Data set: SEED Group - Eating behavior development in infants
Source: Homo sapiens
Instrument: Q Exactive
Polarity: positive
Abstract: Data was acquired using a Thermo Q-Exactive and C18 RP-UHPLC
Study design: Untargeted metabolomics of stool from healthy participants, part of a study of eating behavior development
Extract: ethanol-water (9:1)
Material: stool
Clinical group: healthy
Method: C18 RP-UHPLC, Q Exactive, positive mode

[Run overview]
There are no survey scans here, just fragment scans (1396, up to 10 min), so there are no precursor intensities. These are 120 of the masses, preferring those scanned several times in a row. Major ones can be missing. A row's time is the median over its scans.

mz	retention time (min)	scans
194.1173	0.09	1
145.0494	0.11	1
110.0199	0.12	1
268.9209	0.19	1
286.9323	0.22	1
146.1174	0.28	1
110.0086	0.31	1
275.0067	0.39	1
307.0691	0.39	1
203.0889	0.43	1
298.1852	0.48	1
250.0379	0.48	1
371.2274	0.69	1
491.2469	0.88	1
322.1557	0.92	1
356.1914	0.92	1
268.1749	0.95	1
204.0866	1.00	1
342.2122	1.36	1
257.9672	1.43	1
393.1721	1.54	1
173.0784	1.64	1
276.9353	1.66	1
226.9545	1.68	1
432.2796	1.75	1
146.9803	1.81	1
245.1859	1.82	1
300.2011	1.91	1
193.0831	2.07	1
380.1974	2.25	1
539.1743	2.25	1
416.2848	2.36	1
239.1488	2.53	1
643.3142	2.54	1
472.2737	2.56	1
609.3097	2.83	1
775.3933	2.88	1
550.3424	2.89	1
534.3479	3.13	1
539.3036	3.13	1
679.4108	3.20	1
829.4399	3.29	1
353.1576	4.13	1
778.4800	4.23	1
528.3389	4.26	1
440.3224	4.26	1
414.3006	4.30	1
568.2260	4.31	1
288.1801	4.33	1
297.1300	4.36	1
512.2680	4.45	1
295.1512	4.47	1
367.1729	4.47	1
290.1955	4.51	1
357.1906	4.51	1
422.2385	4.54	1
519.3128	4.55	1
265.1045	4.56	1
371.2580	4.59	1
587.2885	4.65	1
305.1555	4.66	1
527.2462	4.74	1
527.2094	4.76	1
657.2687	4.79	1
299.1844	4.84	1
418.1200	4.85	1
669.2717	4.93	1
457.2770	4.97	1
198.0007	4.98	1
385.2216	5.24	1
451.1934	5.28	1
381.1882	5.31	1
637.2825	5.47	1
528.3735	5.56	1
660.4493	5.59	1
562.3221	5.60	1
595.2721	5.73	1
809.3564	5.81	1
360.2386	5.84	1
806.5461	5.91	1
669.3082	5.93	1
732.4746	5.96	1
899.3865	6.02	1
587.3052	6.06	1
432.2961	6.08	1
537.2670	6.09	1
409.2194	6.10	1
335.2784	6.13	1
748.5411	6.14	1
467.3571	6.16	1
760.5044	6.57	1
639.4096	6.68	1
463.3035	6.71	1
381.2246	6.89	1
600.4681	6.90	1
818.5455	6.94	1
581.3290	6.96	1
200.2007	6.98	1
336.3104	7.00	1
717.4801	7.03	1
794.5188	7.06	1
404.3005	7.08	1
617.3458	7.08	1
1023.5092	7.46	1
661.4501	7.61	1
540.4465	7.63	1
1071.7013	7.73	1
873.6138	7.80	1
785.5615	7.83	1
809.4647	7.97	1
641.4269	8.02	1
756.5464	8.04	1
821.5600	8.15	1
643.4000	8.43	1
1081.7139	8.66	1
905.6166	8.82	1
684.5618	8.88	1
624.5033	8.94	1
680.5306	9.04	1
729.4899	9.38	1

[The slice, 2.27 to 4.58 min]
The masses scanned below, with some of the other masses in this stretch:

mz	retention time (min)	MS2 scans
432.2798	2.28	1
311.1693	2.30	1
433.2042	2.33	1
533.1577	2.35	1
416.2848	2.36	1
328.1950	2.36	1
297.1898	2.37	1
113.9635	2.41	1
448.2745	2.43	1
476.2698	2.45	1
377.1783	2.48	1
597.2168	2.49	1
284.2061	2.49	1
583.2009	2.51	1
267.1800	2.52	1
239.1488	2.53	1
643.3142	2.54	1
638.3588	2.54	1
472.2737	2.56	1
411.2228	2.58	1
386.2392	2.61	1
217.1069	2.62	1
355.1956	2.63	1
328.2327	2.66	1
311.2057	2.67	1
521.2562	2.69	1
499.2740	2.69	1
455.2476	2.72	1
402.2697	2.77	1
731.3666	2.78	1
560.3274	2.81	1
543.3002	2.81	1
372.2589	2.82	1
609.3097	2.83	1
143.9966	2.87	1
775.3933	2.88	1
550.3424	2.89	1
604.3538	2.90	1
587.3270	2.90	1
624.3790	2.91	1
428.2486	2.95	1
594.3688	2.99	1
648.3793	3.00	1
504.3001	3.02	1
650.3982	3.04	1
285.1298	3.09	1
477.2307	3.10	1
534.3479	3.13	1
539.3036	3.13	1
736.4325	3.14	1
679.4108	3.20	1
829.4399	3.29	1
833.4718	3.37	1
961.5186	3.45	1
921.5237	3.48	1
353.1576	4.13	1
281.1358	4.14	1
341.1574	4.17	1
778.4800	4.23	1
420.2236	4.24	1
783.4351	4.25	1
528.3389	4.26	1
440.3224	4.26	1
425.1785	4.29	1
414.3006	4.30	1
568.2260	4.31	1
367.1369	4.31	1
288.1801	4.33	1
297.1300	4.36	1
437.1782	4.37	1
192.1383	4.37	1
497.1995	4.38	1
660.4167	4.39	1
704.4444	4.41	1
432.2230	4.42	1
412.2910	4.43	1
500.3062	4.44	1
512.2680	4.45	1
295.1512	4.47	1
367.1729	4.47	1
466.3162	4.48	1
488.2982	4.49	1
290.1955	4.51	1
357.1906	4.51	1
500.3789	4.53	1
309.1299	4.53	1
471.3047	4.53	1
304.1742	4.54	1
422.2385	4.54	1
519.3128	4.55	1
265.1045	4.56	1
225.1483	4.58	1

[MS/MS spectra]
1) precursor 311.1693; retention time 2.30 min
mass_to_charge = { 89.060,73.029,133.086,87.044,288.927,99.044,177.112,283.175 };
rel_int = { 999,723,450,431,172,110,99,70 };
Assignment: Tentatively O=COCCOCCOCCOCCOCCOCCO (C13H26O8, [M+H]+). Likely class: Carboxylic acids and derivatives.
Chance of each structure for C13H26O8 [M+H]+: O=COCCOCCOCCOCCOCCOCCO 70%; O=C(O)CCOCCOCCOCCOCCOCCO 3%; something else 27%
Peak formulas, by exact mass: 283.175 = C12H27O7+ loss of CO; 99.044 = C5H7O2+; 89.060 = C4H9O2+; 87.044 = C4H7O2+; 73.029 = C3H5O2+

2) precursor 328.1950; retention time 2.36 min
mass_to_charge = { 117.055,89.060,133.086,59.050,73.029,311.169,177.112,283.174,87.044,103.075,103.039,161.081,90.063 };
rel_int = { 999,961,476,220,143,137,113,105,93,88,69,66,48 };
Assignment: Elutes with scan 1, and together they fit one molecule, C13H26O8, as [M+H]+ there and [M+NH4]+ here. That would make the ion C13H30NO8+.
Chance of each structure for C13H26O8 [M+NH4]+: O=COCCOCCOCCOCCOCCOCCO 45%; COC(=O)COCCOCCOCCOCCOCCO 11%; something else 44%
Peak formulas, by exact mass: 311.169 = C13H27O8+ loss of NH3; 283.174 = C12H27O7+ loss of CH3NO; 161.081 = C7H13O4+; 117.055 = C5H9O3+; 103.075 = C5H11O2+; 103.039 = C4H7O3+; 89.060 = C4H9O2+; 87.044 = C4H7O2+; 73.029 = C3H5O2+; 59.050 = C3H7O+

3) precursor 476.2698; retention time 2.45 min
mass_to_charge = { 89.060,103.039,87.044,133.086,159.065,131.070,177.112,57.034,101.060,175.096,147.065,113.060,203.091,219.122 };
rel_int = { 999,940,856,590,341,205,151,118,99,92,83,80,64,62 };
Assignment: Ion C19H42NO12+, likely [M+NH4]+ of C19H38O12; structure open.
Peak formulas, by exact mass: 219.122 = C10H19O5+; 203.091 = C9H15O5+; 175.096 = C8H15O4+; 159.065 = C7H11O4+; 147.065 = C6H11O4+; 131.070 = C6H11O3+; 113.060 = C6H9O2+; 103.039 = C4H7O3+; 101.060 = C5H9O2+; 89.060 = C4H9O2+; 87.044 = C4H7O2+; 57.034 = C3H5O+

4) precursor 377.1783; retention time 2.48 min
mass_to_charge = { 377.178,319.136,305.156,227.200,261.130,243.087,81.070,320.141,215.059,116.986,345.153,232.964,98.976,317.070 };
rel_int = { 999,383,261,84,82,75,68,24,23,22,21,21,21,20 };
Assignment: Ion C15H30NaO9+, likely [M+Na]+ of C15H30O9; structure open.
Chance of each structure for C15H30O9 [M+Na]+: O=C(O)CCOCCOCCOCCOCCOCCOCCO 13%; something else 87%
Peak formulas, by exact mass: 377.178 = precursor; 345.153 = C14H26NaO8+ loss of CH4O; 319.136 = C12H24NaO8+ loss of C3H6O; 305.156 = C12H26NaO7+ loss of C3H4O2; 261.130 = C10H22NaO6+; 81.070 = C6H9+

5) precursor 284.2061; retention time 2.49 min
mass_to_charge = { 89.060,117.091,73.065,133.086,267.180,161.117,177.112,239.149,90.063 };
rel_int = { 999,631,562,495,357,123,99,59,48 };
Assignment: Tentatively 3,6,9,12,15-Pentaoxaheptadecan-1-ol, CCOCCOCCOCCOCCOCCO (C12H26O6, [M+NH4]+). Likely class: Organooxygen compounds.
Chance of each structure for C12H26O6 [M+NH4]+: 3,6,9,12,15-Pentaoxaheptadecan-1-ol, CCOCCOCCOCCOCCOCCO 62%; something else 38%
Peak formulas, by exact mass: 267.180 = C12H27O6+ loss of NH3; 239.149 = C10H23O6+ loss of C2H7N; 117.091 = C6H13O2+; 89.060 = C4H9O2+; 73.065 = C4H9O+

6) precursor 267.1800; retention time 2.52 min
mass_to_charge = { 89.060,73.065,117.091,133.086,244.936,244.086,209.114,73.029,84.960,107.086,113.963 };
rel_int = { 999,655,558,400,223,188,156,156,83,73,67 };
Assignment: Elutes with scan 5, and the two masses fit one molecule, C12H26O6, as [M+NH4]+ there and [M+H]+ here. That would make the ion C12H27O6+.
Peak formulas, by exact mass: 117.091 = C6H13O2+; 107.086 = C8H11+; 89.060 = C4H9O2+; 73.065 = C4H9O+; 73.029 = C3H5O2+

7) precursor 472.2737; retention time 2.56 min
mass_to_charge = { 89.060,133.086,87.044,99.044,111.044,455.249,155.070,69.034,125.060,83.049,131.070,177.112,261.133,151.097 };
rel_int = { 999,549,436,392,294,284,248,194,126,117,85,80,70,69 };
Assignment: Ion C20H42NO11+, likely [M+NH4]+ of C20H38O11; structure open.
Chance of each structure for C20H38O11 [M+NH4]+: OCCOCCOCCOCCOC1COC2C(OCCOCCOCCO)COC12 (in silico) 12%; OCCOCCOCCOCCOC=COC=COCCOCCOCCOCCO (in silico) 3%; something else 85%
Peak formulas, by exact mass: 455.249 = C20H39O11+ loss of NH3; 155.070 = C8H11O3+; 151.097 = C6H15O4+; 131.070 = C6H11O3+; 125.060 = C7H9O2+; 111.044 = C6H7O2+; 99.044 = C5H7O2+; 89.060 = C4H9O2+; 87.044 = C4H7O2+; 83.049 = C5H7O+; 69.034 = C4H5O+

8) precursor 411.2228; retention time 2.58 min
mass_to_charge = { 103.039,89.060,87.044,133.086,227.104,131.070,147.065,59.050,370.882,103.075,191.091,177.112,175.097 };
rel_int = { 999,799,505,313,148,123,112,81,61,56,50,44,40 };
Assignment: Ion C18H35O10+, likely [M+H]+ of C18H34O10; structure open.
Chance of each structure for C18H34O10 [M+H]+: O=C1COCCOCCOCCOCCOCCOCCOCCOCCO1 (in silico) 15%; something else 85%
Peak formulas, by exact mass: 191.091 = C8H15O5+; 175.097 = C8H15O4+; 147.065 = C6H11O4+; 131.070 = C6H11O3+; 103.075 = C5H11O2+; 103.039 = C4H7O3+; 89.060 = C4H9O2+; 87.044 = C4H7O2+; 59.050 = C3H7O+

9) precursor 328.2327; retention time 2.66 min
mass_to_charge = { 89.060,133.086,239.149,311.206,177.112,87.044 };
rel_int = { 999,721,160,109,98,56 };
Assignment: Ion C14H34NO7+, likely [M+NH4]+ of C14H30O7; structure open.
Chance of each structure for C14H30O7 [M+NH4]+: CCOCCOCCOCCOCCOCCOCCO 48%; CCC(O)COCCOCCOCCOCCOCCO 3%; something else 49%
Peak formulas, by exact mass: 311.206 = C14H31O7+ loss of NH3; 239.149 = C10H23O6+ loss of C4H11NO; 89.060 = C4H9O2+; 87.044 = C4H7O2+

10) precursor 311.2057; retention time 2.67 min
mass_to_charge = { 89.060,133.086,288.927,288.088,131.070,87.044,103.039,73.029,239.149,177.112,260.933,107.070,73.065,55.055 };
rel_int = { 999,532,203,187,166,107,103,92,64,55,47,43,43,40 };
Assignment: Appears at about the same time as scan 9, and together they fit one molecule, C14H30O7, as [M+NH4]+ there and [M+H]+ here. That would make the ion C14H31O7+.
Peak formulas, by exact mass: 239.149 = C10H23O6+ loss of C4H8O; 131.070 = C6H11O3+; 107.070 = C4H11O3+; 103.039 = C4H7O3+; 89.060 = C4H9O2+; 87.044 = C4H7O2+; 73.065 = C4H9O+; 73.029 = C3H5O2+; 55.055 = C4H7+

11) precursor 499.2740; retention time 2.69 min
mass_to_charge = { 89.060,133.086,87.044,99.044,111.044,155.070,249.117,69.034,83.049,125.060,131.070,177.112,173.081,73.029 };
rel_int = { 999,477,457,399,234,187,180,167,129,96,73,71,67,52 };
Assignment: Ion C22H43O12+, likely [M+H]+ of C22H42O12; structure open.
Chance of each structure for C22H42O12 [M+H]+: OCCOCCOCCOCCOC1COC2C(OCCOCCOCCOCCO)COC12 43%; O=C(CCCCC(=O)OCCOCCOCCOCCO)OCCOCCOCCOCCO 11%; something else 46%
Peak formulas, by exact mass: 173.081 = C8H13O4+; 155.070 = C8H11O3+; 131.070 = C6H11O3+; 125.060 = C7H9O2+; 111.044 = C6H7O2+; 99.044 = C5H7O2+; 89.060 = C4H9O2+; 87.044 = C4H7O2+; 83.049 = C5H7O+; 73.029 = C3H5O2+; 69.034 = C4H5O+

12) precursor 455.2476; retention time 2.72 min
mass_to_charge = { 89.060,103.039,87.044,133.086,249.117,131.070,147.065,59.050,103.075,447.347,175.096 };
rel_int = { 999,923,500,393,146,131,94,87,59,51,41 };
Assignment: Ion formula C20H39O11+; adduct and structure open.
Chance of each structure for C20H38O11 [M+H]+: O=C1COCCOCCOCCOCCOCCOCCOCCOCCOCCO1 (in silico) 13%; COC(=O)CCOCCOCCOCCOCCOCCOCCOCCC(=O)OC 9%; something else 78%
Peak formulas, by exact mass: 175.096 = C8H15O4+; 147.065 = C6H11O4+; 131.070 = C6H11O3+; 103.075 = C5H11O2+; 103.039 = C4H7O3+; 89.060 = C4H9O2+; 87.044 = C4H7O2+; 59.050 = C3H7O+

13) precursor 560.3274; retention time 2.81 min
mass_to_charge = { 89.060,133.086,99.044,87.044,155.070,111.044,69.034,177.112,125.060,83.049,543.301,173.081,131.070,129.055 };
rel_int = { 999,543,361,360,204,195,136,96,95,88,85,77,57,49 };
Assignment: Ion C24H50NO13+, likely [M+NH4]+ of C24H46O13; structure open.
Peak formulas, by exact mass: 543.301 = C24H47O13+ loss of NH3; 173.081 = C8H13O4+; 155.070 = C8H11O3+; 131.070 = C6H11O3+; 129.055 = C6H9O3+; 125.060 = C7H9O2+; 111.044 = C6H7O2+; 99.044 = C5H7O2+; 89.060 = C4H9O2+; 87.044 = C4H7O2+; 83.049 = C5H7O+; 69.034 = C4H5O+

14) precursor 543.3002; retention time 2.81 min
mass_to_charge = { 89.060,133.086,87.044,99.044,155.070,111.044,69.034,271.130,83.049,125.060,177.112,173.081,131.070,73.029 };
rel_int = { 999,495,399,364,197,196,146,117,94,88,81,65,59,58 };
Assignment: Elutes with scan 13, and together they fit one molecule, C24H46O13, as [M+NH4]+ there and [M+H]+ here. The ion is then C24H47O13+.
Chance of each structure for C24H46O13 [M+H]+: OCCOCCOCCOCCOCCOC1COC2C(OCCOCCOCCOCCO)COC12 (in silico) 9%; O=C(O)CCCCC(=O)OCCOCCOCCOCCOCCOCCOCCOCCOCCO 4%; something else 87%
Peak formulas, by exact mass: 173.081 = C8H13O4+; 155.070 = C8H11O3+; 131.070 = C6H11O3+; 125.060 = C7H9O2+; 111.044 = C6H7O2+; 99.044 = C5H7O2+; 89.060 = C4H9O2+; 87.044 = C4H7O2+; 83.049 = C5H7O+; 73.029 = C3H5O2+; 69.034 = C4H5O+

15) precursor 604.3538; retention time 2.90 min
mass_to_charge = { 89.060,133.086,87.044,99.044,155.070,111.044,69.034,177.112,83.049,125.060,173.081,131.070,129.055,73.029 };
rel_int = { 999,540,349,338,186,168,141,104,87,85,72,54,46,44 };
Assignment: Ion C26H54NO14+, likely [M+NH4]+ of C26H50O14; structure open.
Peak formulas, by exact mass: 173.081 = C8H13O4+; 155.070 = C8H11O3+; 131.070 = C6H11O3+; 129.055 = C6H9O3+; 125.060 = C7H9O2+; 111.044 = C6H7O2+; 99.044 = C5H7O2+; 89.060 = C4H9O2+; 87.044 = C4H7O2+; 83.049 = C5H7O+; 73.029 = C3H5O2+; 69.034 = C4H5O+

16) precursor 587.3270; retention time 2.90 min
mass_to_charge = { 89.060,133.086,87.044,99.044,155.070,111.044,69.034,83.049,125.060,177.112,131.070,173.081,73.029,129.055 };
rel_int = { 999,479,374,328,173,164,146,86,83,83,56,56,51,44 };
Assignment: Comes out with scan 15, and the two masses fit one molecule, C26H50O14, as [M+NH4]+ there and [M+H]+ here. That would make the ion C26H51O14+.
Peak formulas, by exact mass: 173.081 = C8H13O4+; 155.070 = C8H11O3+; 131.070 = C6H11O3+; 129.055 = C6H9O3+; 125.060 = C7H9O2+; 111.044 = C6H7O2+; 99.044 = C5H7O2+; 89.060 = C4H9O2+; 87.044 = C4H7O2+; 83.049 = C5H7O+; 73.029 = C3H5O2+; 69.034 = C4H5O+

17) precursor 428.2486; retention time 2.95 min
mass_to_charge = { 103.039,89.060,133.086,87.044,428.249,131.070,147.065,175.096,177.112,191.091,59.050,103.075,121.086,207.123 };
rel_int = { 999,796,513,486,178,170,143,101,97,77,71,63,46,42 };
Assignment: Ion C18H38NO10+, likely [M+NH4]+ of C18H34O10; structure open.
Chance of each structure for C18H34O10 [M+NH4]+: O=C1COCCOCCOCCOCCOCCOCCOCCOCCO1 (in silico) 19%; something else 81%
Peak formulas, by exact mass: 428.249 = precursor; 207.123 = C9H19O5+; 191.091 = C8H15O5+; 175.096 = C8H15O4+; 147.065 = C6H11O4+; 131.070 = C6H11O3+; 121.086 = C5H13O3+; 103.075 = C5H11O2+; 103.039 = C4H7O3+; 89.060 = C4H9O2+; 87.044 = C4H7O2+; 59.050 = C3H7O+

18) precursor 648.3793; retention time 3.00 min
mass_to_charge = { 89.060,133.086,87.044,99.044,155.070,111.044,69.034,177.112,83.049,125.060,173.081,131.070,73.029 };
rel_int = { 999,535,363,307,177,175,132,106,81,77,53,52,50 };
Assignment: Ion C28H58NO15+, likely [M+NH4]+ of C28H54O15; structure open.
Chance of each structure for C28H54O15 [M+NH4]+: OCCOCCOCCOCCOCCOCCOC1COC2C(OCCOCCOCCOCCOCCO)COC12 (in silico) 14%; something else 86%
Peak formulas, by exact mass: 173.081 = C8H13O4+; 155.070 = C8H11O3+; 131.070 = C6H11O3+; 125.060 = C7H9O2+; 111.044 = C6H7O2+; 99.044 = C5H7O2+; 89.060 = C4H9O2+; 87.044 = C4H7O2+; 83.049 = C5H7O+; 73.029 = C3H5O2+; 69.034 = C4H5O+

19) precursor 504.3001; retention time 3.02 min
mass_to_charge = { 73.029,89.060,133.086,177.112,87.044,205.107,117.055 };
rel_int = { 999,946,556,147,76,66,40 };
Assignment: Ion C21H46NO12+, likely [M+NH4]+ of C21H42O12; structure open.
Peak formulas, by exact mass: 205.107 = C9H17O5+; 117.055 = C5H9O3+; 89.060 = C4H9O2+; 87.044 = C4H7O2+; 73.029 = C3H5O2+

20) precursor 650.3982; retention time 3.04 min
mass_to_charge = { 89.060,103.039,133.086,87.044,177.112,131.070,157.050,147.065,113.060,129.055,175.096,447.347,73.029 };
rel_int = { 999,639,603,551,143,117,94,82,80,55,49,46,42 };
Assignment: Ion C28H60NO15+, likely [M+NH4]+ of C28H56O15; structure open. Likely class: Carboxylic acids and derivatives.
Chance of each structure for C28H56O15 [M+NH4]+: CCOC(=O)COCCOCCOCCOCCOCCOCCOCCOCCOCCOCCOCCOCCO (in silico) 6%; COC(=O)CCOCCOCCOCCOCCOCCOCCOCCOCCOCCOCCOCCOCCO 4%; something else 90%
Peak formulas, by exact mass: 175.096 = C8H15O4+; 157.050 = C7H9O4+; 147.065 = C6H11O4+; 131.070 = C6H11O3+; 129.055 = C6H9O3+; 113.060 = C6H9O2+; 103.039 = C4H7O3+; 89.060 = C4H9O2+; 87.044 = C4H7O2+; 73.029 = C3H5O2+

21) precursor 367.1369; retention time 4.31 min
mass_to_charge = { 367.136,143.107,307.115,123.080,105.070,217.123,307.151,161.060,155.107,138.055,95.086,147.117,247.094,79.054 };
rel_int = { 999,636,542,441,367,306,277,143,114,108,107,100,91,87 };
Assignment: Ion C16H24NaO8+, likely [M+Na]+ of C16H24O8; structure open.
Chance of each structure for C16H24O8 [M+Na]+: CC(=O)OC1C(C)C(C)C(OC(C)=O)C(OC(C)=O)C1OC(C)=O 25%; [(2R,3S)-2,3,5-triacetyloxyoct-7-enyl] acetate, C=CCC(CC(OC(C)=O)C(COC(C)=O)OC(C)=O)OC(C)=O 6%; (2,3,4-triacetyloxy-5-methylcyclohexyl)methyl acetate, CC(=O)OCC1CC(C)C(OC(C)=O)C(OC(C)=O)C1OC(C)=O 5%; [(1R,2S,5R,6S)-2,5,6-triacetyloxycyclooctyl] acetate, CC(=O)OC1CCC(OC(C)=O)C(OC(C)=O)CCC1OC(C)=O 4%; something else 60%
Peak formulas, by exact mass: 367.136 = precursor; 307.115 = C14H20NaO6+ loss of C2H4O2; 247.094 = C12H16NaO4+; 217.123 = C14H17O2+; 161.060 = C10H9O2+; 155.107 = C9H15O2+; 147.117 = C11H15+; 143.107 = C8H15O2+; 123.080 = C8H11O+; 105.070 = C8H9+; 95.086 = C7H11+; 79.054 = C6H7+

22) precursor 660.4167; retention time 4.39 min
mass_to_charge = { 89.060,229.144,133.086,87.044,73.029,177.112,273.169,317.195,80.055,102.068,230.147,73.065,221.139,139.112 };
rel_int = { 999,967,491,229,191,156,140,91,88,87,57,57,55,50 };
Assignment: Ion C30H62NO14+, likely [M+NH4]+ of C30H58O14; structure open.
Chance of each structure for C30H58O14 [M+NH4]+: O=C(CCCCCCCCC(=O)OCCOCCOCCOCCOCCO)OCCOCCOCCOCCOCCO (in silico) 11%; O=C(O)CCCCCCCCC(=O)OCCOCCOCCOCCOCCOCCOCCOCCOCCOCCO (in silico) 5%; something else 84%
Peak formulas, by exact mass: 317.195 = C16H29O6+; 273.169 = C14H25O5+; 229.144 = C12H21O4+; 221.139 = C10H21O5+; 139.112 = C9H15O+; 89.060 = C4H9O2+; 87.044 = C4H7O2+; 73.065 = C4H9O+; 73.029 = C3H5O2+

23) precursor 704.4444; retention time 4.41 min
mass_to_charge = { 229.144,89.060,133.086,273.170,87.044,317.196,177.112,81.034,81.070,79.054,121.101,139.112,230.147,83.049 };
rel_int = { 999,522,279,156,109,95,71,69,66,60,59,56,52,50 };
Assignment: Ion C32H66NO15+, likely [M+NH4]+ of C32H62O15; structure open.
Chance of each structure for C32H62O15 [M+NH4]+: O=C(O)CCCCCCCCC(=O)OCCOCCOCCOCCOCCOCCOCCOCCOCCOCCOCCO (in silico) 12%; O=C(CCCCCCCCC(=O)OCCOCCOCCOCCOCCOCCO)OCCOCCOCCOCCOCCO (in silico) 4%; something else 84%
Peak formulas, by exact mass: 317.196 = C16H29O6+; 273.170 = C14H25O5+; 229.144 = C12H21O4+; 139.112 = C9H15O+; 121.101 = C9H13+; 89.060 = C4H9O2+; 87.044 = C4H7O2+; 83.049 = C5H7O+; 81.070 = C6H9+; 81.034 = C5H5O+; 79.054 = C6H7+

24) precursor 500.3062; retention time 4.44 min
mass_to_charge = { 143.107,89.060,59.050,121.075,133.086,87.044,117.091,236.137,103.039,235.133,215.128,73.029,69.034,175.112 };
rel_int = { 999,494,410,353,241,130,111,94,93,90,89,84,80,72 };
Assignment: Ion C22H46NO11+, likely [M+NH4]+ of C22H42O11; structure open. Likely class: Carboxylic acids and derivatives.
Chance of each structure for C22H42O11 [M+NH4]+: CCCCCC(=O)OCCOCCOCCOCCOCCOCCOCCOCC(=O)O 52%; something else 48%
Peak formulas, by exact mass: 235.133 = C14H19O3+; 215.128 = C11H19O4+; 175.112 = C12H15O+; 143.107 = C8H15O2+; 117.091 = C6H13O2+; 103.039 = C4H7O3+; 89.060 = C4H9O2+; 87.044 = C4H7O2+; 73.029 = C3H5O2+; 69.034 = C4H5O+; 59.050 = C3H7O+

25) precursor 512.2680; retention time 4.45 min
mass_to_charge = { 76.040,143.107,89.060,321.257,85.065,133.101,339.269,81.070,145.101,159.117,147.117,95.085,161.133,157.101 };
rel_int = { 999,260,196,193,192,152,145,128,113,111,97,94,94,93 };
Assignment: Ion formula C26H42NO7S+; adduct and structure open.
Chance of each structure: CC(CCC(=O)NCC(=O)O)C1CCC2C3CC=C4CC(OS(=O)(=O)O)CCC4(C)C3CCC12C as [M+H]+ 12%; CC(CCC(=O)NCC(=O)O)C1CCC2C3C(O)CC4CC(OS(=O)(=O)O)CCC4(C)C3CCC12C as [M+H-H2O]+ 4%; something else 84%
Peak formulas, by exact mass: 339.269 = C24H35O+; 321.257 = C24H33+; 161.133 = C12H17+; 159.117 = C12H15+; 157.101 = C12H13+; 147.117 = C11H15+; 145.101 = C11H13+; 143.107 = C8H15O2+; 95.085 = C7H11+; 85.065 = C5H9O+; 81.070 = C6H9+; 76.040 = C2H6NO2+

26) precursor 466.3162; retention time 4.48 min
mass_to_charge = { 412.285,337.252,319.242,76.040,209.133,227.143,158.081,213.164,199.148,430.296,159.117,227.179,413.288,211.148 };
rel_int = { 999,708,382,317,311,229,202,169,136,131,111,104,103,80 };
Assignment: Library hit: glycocholic acid; C26H43NO6; [M+H]+; CC(CCC(=O)NCC(=O)O)C1CCC2C3C(O)CC4CC(O)CCC4(C)C3CC(O)C12C.
Peak formulas, by exact mass: 430.296 = C26H40NO4+ loss of 2 H2O; 412.285 = C26H38NO3+ loss of 3 H2O; 337.252 = C24H33O+; 319.242 = C24H31+; 227.179 = C17H23+; 227.143 = C16H19O+; 213.164 = C16H21+; 211.148 = C16H19+; 209.133 = C16H17+; 199.148 = C15H19+; 159.117 = C12H15+; 158.081 = C7H12NO3+ (piece *C(C)CCC(=O)NCC(=O)O); 76.040 = C2H6NO2+

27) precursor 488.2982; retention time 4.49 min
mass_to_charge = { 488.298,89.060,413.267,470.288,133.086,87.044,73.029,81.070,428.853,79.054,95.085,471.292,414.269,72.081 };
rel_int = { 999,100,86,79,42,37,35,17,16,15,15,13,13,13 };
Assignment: Appears at about the same time as scan 26, and the two masses fit one molecule, C26H43NO6, as [M+H]+ there and [M+Na]+ here. The ion is then C26H43NNaO6+.
Peak formulas, by exact mass: 488.298 = precursor; 470.288 = C26H41NNaO5+ loss of H2O; 413.267 = C24H38NaO4+ loss of C2H5NO2; 95.085 = C7H11+; 87.044 = C4H7O2+; 81.070 = C6H9+; 79.054 = C6H7+; 73.029 = C3H5O2+; 72.081 = C4H10N+

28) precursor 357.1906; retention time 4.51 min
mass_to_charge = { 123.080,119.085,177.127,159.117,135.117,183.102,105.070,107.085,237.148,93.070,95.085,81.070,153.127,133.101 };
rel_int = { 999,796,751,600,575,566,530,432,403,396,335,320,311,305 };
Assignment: Ion C18H29O7+, likely [M+H]+ of C18H28O7; structure open.
Peak formulas, by exact mass: 237.148 = C14H21O3+; 183.102 = C10H15O3+; 177.127 = C12H17O+; 159.117 = C12H15+; 153.127 = C10H17O+; 135.117 = C10H15+; 123.080 = C8H11O+; 119.085 = C9H11+; 107.085 = C8H11+; 105.070 = C8H9+; 95.085 = C7H11+; 93.070 = C7H9+; 81.070 = C6H9+

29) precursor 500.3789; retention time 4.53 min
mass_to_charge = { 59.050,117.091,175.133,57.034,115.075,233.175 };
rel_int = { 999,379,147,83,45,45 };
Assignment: Likely PPG (8), CC(O)COC(C)COC(C)COC(C)COC(C)COC(C)COC(C)COC(C)CO (C24H50O9, [M+NH4]+). Likely class: Organooxygen compounds.
Chance of each structure for C24H50O9 [M+NH4]+: PPG (8), CC(O)COC(C)COC(C)COC(C)COC(C)COC(C)COC(C)COC(C)CO 72%; CC(O)COC(C)COC(C)COC(C)COCC(C)OCC(C)OCC(C)OCC(C)O 6%; something else 22%
Peak formulas, by exact mass: 233.175 = C12H25O4+; 175.133 = C9H19O3+; 117.091 = C6H13O2+; 115.075 = C6H11O2+; 59.050 = C3H7O+; 57.034 = C3H5O+

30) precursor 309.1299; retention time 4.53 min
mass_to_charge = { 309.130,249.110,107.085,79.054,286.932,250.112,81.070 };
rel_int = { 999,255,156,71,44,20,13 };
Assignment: Best ion formula, uncertain: C14H22NaO6+.
Peak formulas, by exact mass: 309.130 = precursor; 249.110 = C12H18NaO4+ loss of C2H4O2; 107.085 = C8H11+; 81.070 = C6H9+; 79.054 = C6H7+

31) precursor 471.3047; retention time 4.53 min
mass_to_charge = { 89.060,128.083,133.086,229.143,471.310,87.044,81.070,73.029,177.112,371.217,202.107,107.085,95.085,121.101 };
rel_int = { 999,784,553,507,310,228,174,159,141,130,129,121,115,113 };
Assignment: Best ion formula, uncertain: C24H43N2O7+. A better scan would help confirm this.
Peak formulas, by exact mass: 471.310 = precursor; 371.217 = C18H31N2O6+; 229.143 = C12H21O4+; 202.107 = C9H16NO4+; 121.101 = C9H13+; 107.085 = C8H11+; 95.085 = C7H11+; 87.044 = C4H7O2+; 81.070 = C6H9+; 73.029 = C3H5O2+

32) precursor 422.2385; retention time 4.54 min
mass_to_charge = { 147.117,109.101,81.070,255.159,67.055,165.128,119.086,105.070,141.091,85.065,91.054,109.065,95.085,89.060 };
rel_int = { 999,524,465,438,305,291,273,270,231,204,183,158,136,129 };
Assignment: Ion C19H36NO9+, likely [M+NH4]+ of C19H32O9; structure open.
Peak formulas, by exact mass: 255.159 = C14H23O4+; 165.128 = C11H17O+; 147.117 = C11H15+; 141.091 = C8H13O2+; 119.086 = C9H11+; 109.101 = C8H13+; 109.065 = C7H9O+; 105.070 = C8H9+; 95.085 = C7H11+; 91.054 = C7H7+; 89.060 = C4H9O2+; 85.065 = C5H9O+; 81.070 = C6H9+; 67.055 = C5H7+

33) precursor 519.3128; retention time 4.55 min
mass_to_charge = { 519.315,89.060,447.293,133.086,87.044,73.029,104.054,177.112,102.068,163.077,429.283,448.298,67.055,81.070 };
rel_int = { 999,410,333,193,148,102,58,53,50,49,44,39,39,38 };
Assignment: Ion C24H48NaO10+, likely [M+Na]+ of C24H48O10; structure open.
Chance of each structure for C24H48O10 [M+Na]+: CCCCCCCOCCOCCOCCOCCOCCOCCOCCOCCC(=O)O 28%; CCCCCCCCCCCC(=O)OCC(O)COCC(O)COCC(O)COCC(O)CO 5%; CCCCCCC(OCC(O)CO)C(O)C(O)C(CCCCCCCC(=O)O)OCC(O)CO 4%; something else 63%
Peak formulas, by exact mass: 519.315 = precursor; 447.293 = C21H44NaO8+ loss of C3H4O2; 429.283 = C21H42NaO7+ loss of C3H6O3; 89.060 = C4H9O2+; 87.044 = C4H7O2+; 81.070 = C6H9+; 73.029 = C3H5O2+; 67.055 = C5H7+

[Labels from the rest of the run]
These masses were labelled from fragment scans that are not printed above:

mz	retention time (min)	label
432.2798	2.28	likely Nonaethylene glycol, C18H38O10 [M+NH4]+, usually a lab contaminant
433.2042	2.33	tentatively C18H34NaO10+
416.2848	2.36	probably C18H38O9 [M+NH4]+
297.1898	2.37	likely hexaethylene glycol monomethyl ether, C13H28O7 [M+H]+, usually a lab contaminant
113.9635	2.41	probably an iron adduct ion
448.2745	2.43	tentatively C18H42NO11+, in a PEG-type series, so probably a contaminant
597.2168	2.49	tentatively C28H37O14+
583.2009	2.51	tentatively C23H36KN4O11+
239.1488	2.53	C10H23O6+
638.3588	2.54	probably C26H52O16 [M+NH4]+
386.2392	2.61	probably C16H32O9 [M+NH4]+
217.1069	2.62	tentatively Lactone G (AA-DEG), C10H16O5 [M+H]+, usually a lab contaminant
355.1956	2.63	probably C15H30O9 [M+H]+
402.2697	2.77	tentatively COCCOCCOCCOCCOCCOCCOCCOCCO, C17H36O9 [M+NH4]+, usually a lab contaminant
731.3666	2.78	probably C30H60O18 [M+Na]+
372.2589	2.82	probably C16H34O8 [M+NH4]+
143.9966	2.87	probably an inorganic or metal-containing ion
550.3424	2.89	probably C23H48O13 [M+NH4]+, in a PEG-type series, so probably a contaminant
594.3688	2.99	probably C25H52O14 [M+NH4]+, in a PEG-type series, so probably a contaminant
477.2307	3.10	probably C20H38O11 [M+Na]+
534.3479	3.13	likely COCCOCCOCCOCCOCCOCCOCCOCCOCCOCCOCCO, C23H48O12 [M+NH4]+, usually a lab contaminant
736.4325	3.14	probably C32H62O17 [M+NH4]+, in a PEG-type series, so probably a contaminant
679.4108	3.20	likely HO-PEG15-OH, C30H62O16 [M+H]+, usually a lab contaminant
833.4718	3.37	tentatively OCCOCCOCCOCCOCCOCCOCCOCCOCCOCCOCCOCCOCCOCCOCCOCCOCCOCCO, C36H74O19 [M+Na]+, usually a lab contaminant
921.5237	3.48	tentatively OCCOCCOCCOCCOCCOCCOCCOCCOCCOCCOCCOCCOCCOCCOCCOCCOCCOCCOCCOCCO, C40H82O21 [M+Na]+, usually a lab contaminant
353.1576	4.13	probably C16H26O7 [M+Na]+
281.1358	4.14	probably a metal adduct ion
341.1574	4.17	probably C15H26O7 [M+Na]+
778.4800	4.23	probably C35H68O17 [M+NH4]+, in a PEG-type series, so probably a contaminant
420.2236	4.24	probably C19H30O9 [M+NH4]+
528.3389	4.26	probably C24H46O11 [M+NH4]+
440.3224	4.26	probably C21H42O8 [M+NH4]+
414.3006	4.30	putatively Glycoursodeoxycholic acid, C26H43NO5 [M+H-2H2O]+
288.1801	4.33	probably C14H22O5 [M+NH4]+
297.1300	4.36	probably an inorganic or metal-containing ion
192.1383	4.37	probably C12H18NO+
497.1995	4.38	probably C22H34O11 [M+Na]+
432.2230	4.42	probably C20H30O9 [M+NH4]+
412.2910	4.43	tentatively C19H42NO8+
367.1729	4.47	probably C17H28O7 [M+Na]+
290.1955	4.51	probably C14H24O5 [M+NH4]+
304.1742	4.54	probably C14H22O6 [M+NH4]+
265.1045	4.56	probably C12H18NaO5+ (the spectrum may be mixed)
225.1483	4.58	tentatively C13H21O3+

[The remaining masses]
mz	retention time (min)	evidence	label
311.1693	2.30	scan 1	tentatively O=COCCOCCOCCOCCOCCOCCO, C13H26O8 [M+H]+, usually a lab contaminant
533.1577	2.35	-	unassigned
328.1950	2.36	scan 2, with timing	probably [M+NH4]+ of the molecule that gives 311.1693 (tentatively O=COCCOCCOCCOCCOCCOCCO), usually a lab contaminant
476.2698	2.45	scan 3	probably C19H38O12 [M+NH4]+
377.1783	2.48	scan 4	probably C15H30O9 [M+Na]+
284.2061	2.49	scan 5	tentatively 3,6,9,12,15-Pentaoxaheptadecan-1-ol, C12H26O6 [M+NH4]+, usually a lab contaminant
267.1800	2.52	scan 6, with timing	probably [M+H]+ of the molecule that gives 284.2061 (tentatively 3,6,9,12,15-Pentaoxaheptadecan-1-ol), usually a lab contaminant
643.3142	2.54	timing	probably [M+Na]+ of the molecule that gives 638.3588 (C26H52O16)
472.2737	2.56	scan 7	probably C20H38O11 [M+NH4]+, in a PEG-type series, so probably a contaminant
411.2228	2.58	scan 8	probably C18H34O10 [M+H]+, in a PEG-type series, so probably a contaminant
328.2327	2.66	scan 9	probably C14H30O7 [M+NH4]+
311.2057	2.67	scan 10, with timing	probably [M+H]+ of the molecule that gives 328.2327 (C14H30O7)
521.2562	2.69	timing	probably [M+Na]+ of the molecule that gives 499.2740 (C22H42O12), in a PEG-type series, so probably a contaminant
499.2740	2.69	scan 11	probably C22H42O12 [M+H]+, in a PEG-type series, so probably a contaminant
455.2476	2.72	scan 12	C20H39O11+, in a PEG-type series, so probably a contaminant
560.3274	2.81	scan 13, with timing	probably [M+NH4]+ of the molecule that gives 543.3002 (C24H46O13), in a PEG-type series, so probably a contaminant
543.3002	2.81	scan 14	probably C24H46O13 [M+H]+, in a PEG-type series, so probably a contaminant
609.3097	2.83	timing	probably [M+Na]+ of the molecule that gives 604.3538 (C26H50O14), in a PEG-type series, so probably a contaminant
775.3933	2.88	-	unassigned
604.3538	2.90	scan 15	probably C26H50O14 [M+NH4]+, in a PEG-type series, so probably a contaminant
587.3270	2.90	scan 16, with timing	probably [M+H]+ of the molecule that gives 604.3538 (C26H50O14), in a PEG-type series, so probably a contaminant
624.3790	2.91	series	likely an ethoxylated polymer, in a series with steps of C2H4O
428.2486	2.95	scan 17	probably C18H34O10 [M+NH4]+
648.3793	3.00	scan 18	probably C28H54O15 [M+NH4]+, in a PEG-type series, so probably a contaminant
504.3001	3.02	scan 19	probably C21H42O12 [M+NH4]+
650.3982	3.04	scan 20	probably C28H56O15 [M+NH4]+
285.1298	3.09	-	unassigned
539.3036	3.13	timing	probably [M+Na]+ of the molecule that gives 534.3479 (likely COCCOCCOCCOCCOCCOCCOCCOCCOCCOCCOCCO), usually a lab contaminant
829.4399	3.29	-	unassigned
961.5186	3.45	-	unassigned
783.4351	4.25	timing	probably [M+Na]+ of the molecule that gives 778.4800 (C35H68O17), in a PEG-type series, so probably a contaminant
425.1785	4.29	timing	probably [M+Na]+ of the molecule that gives 420.2236 (C19H30O9)
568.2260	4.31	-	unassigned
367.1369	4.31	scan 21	probably C16H24O8 [M+Na]+
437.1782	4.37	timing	probably [M+Na]+ of the molecule that gives 432.2230 (C20H30O9)
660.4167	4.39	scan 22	probably C30H58O14 [M+NH4]+
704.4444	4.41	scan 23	probably C32H62O15 [M+NH4]+
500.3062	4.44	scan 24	probably C22H42O11 [M+NH4]+
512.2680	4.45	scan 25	C26H42NO7S+
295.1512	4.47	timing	probably [M+Na]+ of the molecule that gives 290.1955 (C14H24O5)
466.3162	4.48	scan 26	putatively glycocholic acid, C26H43NO6 [M+H]+
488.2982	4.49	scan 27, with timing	probably [M+Na]+ of the molecule that gives 466.3162 (putatively glycocholic acid)
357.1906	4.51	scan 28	probably C18H28O7 [M+H]+
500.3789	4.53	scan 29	likely PPG (8), C24H50O9 [M+NH4]+, usually a lab contaminant
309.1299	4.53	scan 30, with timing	probably [M+Na]+ of the molecule that gives 304.1742 (C14H22O6)
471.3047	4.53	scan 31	tentatively C24H43N2O7+
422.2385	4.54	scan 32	probably C19H32O9 [M+NH4]+
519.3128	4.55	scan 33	probably C24H48O10 [M+Na]+

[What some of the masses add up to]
- At 2.30 min, 2 masses probably come from one molecule, tentatively O=COCCOCCOCCOCCOCCOCCO (C13H26O8), usually a lab contaminant: 311.1693 [M+H]+ and 328.1950 [M+NH4]+.
- At 2.49 min, 2 masses probably come from one molecule, tentatively 3,6,9,12,15-Pentaoxaheptadecan-1-ol (C12H26O6), usually a lab contaminant: 284.2061 [M+NH4]+ and 267.1800 [M+H]+.
- At 2.54 min, 2 masses probably come from one molecule, C26H52O16: 638.3588 [M+NH4]+ and 643.3142 [M+Na]+.
- At 2.66 min, 2 masses probably come from one molecule, C14H30O7: 328.2327 [M+NH4]+ and 311.2057 [M+H]+.
- At 2.69 min, 2 masses probably come from one molecule, C22H42O12, in a PEG-type series, so probably a contaminant: 499.2740 [M+H]+ and 521.2562 [M+Na]+.
- At 2.81 min, 2 masses probably come from one molecule, C24H46O13, in a PEG-type series, so probably a contaminant: 543.3002 [M+H]+ and 560.3274 [M+NH4]+.
- At 2.90 min, 3 masses probably come from one molecule, C26H50O14, in a PEG-type series, so probably a contaminant: 604.3538 [M+NH4]+, 587.3270 [M+H]+ and 609.3097 [M+Na]+.
- At 3.13 min, 2 masses probably come from one molecule, likely COCCOCCOCCOCCOCCOCCOCCOCCOCCOCCOCCO (C23H48O12), usually a lab contaminant: 534.3479 [M+NH4]+ and 539.3036 [M+Na]+.
- At 4.23 min, 2 masses probably come from one molecule, C35H68O17, in a PEG-type series, so probably a contaminant: 778.4800 [M+NH4]+ and 783.4351 [M+Na]+.
- At 4.24 min, 2 masses probably come from one molecule, C19H30O9: 420.2236 [M+NH4]+ and 425.1785 [M+Na]+.
- At 4.42 min, 2 masses probably come from one molecule, C20H30O9: 432.2230 [M+NH4]+ and 437.1782 [M+Na]+.
- At 4.48 min, 2 masses probably come from one molecule, putatively glycocholic acid (C26H43NO6): 466.3162 [M+H]+ and 488.2982 [M+Na]+.
- At 4.51 min, 2 masses probably come from one molecule, C14H24O5: 290.1955 [M+NH4]+ and 295.1512 [M+Na]+.
- At 4.54 min, 2 masses probably come from one molecule, C14H22O6: 304.1742 [M+NH4]+ and 309.1299 [M+Na]+.